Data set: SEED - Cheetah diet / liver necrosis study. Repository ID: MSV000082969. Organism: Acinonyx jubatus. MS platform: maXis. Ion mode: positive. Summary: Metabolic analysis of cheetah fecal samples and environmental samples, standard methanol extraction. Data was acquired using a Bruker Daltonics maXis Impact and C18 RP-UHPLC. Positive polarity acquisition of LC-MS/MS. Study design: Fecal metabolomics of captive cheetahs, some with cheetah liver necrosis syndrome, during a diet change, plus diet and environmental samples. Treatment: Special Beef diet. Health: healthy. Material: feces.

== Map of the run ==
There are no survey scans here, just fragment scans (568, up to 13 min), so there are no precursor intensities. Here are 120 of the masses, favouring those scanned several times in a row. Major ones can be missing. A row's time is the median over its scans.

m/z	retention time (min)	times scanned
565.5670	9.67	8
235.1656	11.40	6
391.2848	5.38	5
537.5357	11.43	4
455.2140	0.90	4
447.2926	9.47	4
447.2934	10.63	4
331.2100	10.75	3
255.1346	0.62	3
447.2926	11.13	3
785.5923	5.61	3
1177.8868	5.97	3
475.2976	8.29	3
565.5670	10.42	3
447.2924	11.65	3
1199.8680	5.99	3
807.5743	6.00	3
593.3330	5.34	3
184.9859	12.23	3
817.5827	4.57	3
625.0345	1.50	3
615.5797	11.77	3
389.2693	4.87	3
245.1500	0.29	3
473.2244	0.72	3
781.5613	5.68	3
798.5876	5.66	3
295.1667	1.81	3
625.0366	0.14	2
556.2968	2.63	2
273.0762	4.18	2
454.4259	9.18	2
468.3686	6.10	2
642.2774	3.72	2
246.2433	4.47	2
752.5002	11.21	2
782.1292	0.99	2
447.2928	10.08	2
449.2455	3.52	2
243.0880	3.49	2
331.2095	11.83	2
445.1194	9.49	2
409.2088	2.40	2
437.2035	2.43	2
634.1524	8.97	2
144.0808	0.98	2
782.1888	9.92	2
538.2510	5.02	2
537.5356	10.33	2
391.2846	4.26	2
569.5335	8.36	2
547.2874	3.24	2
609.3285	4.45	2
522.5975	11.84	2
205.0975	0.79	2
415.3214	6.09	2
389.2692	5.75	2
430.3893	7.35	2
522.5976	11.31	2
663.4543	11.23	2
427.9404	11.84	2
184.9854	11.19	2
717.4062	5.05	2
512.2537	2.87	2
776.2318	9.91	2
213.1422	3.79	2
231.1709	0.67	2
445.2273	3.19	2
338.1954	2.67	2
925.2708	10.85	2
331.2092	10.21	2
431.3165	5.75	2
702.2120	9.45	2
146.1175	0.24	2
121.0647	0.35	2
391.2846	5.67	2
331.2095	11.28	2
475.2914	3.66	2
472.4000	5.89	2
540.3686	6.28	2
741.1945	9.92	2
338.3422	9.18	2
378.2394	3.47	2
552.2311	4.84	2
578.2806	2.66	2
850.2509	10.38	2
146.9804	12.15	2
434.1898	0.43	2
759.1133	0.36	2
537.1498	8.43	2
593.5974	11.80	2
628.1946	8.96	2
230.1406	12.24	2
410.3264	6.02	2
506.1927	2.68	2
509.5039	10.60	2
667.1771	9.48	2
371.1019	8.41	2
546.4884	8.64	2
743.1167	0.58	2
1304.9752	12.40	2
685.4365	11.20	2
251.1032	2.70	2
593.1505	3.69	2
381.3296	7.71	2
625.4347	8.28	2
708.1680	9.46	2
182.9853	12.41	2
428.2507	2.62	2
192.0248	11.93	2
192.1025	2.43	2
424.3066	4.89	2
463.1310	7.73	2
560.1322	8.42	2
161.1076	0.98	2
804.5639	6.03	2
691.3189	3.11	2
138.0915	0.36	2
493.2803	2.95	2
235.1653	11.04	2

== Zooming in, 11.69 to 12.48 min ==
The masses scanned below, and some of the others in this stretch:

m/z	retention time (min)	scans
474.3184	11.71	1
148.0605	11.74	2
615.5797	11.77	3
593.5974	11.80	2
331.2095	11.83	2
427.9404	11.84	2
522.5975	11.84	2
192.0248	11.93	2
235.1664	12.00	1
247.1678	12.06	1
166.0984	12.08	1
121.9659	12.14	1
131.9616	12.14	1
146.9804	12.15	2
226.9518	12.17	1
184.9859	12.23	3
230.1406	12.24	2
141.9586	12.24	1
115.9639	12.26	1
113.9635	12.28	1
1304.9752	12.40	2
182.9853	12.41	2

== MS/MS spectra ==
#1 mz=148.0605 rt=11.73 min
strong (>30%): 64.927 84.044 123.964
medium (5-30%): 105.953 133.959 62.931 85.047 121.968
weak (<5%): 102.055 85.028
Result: Precursor loses CH2O2 + H2O to 84.044. Tentative composition C5H10NO4+. The call may need more than this one scan. Some main peaks are unassigned, so the spectrum may be mixed.

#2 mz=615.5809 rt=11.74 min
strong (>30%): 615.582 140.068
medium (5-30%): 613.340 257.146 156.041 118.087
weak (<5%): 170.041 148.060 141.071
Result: Likely CCCCCCCCCCCCCCCCCC(=O)NCCNC(=O)CCCCCCCCCCCCCCCCC or a close isomer (C38H76N2O2, [M+Na]+). Class: Fatty Acyls. This ion alone may not settle the call.

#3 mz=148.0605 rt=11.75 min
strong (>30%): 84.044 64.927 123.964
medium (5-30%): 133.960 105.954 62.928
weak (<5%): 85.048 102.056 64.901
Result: Precursor loses CH2O2 + H2O to 84.044. Tentative composition C5H10NO4+. The call may need more than this one scan. Some main peaks are unassigned, so the spectrum may be mixed.

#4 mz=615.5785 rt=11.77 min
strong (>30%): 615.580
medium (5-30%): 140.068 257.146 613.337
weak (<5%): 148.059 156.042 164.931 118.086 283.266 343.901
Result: [M+Na]+ of C38H76N2O2; a weak lead is CCCCCCCCCCCCCCCCCC(=O)NCCNC(=O)CCCCCCCCCCCCCCCCC or something close to it. Class: Fatty Acyls. This ion alone may not settle the call.

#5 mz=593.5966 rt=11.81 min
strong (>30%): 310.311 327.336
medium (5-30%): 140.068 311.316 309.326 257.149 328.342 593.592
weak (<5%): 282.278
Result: Comes out with scan 2, and together they fit one molecule, C38H76N2O2, as [M+Na]+ there and [M+H]+ here. Likely CCCCCCCCCCCCCCCCCC(=O)NCCNC(=O)CCCCCCCCCCCCCCCCC or a close isomer (C38H76N2O2, [M+H]+). Class: Fatty Acyls.

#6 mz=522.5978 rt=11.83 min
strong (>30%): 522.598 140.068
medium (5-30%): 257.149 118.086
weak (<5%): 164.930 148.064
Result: Tentative composition C36H76N+. This scan alone may not settle the call.

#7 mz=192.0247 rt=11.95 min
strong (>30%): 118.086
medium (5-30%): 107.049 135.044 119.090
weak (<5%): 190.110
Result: Unknown.

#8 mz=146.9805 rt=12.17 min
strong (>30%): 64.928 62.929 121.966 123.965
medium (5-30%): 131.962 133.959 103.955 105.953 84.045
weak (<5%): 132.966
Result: Reads as inorganic or metal-containing ion.

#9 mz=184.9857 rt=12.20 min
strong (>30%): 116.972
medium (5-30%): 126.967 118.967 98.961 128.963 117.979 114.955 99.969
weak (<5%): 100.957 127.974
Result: Reads as inorganic or metal-containing ion.

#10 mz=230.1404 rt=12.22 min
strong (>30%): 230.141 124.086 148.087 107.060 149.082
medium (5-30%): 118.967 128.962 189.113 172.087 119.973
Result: Tentative composition C12H16N5+. This scan alone may not settle the call.

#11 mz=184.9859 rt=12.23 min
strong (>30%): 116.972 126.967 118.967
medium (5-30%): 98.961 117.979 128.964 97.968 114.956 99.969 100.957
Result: Reads as inorganic or metal-containing ion.

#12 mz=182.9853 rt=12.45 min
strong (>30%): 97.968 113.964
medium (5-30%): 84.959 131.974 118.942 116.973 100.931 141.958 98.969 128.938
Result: Reads as inorganic or metal-containing ion.

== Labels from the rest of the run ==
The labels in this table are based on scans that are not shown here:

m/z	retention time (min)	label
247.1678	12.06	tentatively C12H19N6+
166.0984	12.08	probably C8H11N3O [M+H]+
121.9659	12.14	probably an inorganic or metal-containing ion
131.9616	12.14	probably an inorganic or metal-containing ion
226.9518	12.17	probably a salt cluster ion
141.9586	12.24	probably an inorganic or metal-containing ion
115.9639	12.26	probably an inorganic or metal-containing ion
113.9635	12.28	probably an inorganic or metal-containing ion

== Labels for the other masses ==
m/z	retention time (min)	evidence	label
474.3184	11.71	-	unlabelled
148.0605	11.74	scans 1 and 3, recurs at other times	tentatively C5H10NO4+ (the spectrum may be mixed) (perhaps background, or a peak's tail)
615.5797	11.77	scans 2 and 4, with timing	probably [M+Na]+ of the molecule that gives 593.5974 (C38H76N2O2), usually a lab contaminant
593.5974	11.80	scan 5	likely CCCCCCCCCCCCCCCCCC(=O)NCCNC(=O)CCCCCCCCCCCCCCCCC or an isomer, C38H76N2O2 [M+H]+, usually a lab contaminant
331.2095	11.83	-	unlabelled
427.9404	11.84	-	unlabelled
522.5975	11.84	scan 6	tentatively C36H76N+
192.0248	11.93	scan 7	unlabelled
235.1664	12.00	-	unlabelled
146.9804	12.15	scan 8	probably an inorganic or metal-containing ion
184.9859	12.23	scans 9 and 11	probably an inorganic or metal-containing ion
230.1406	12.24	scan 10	tentatively C12H16N5+
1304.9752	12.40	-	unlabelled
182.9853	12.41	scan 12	probably an inorganic or metal-containing ion

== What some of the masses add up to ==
- At 11.80 min, 2 masses probably come from one molecule, likely CCCCCCCCCCCCCCCCCC(=O)NCCNC(=O)CCCCCCCCCCCCCCCCC or an isomer (C38H76N2O2), usually a lab contaminant: 593.5974 [M+H]+ and 615.5797 [M+Na]+.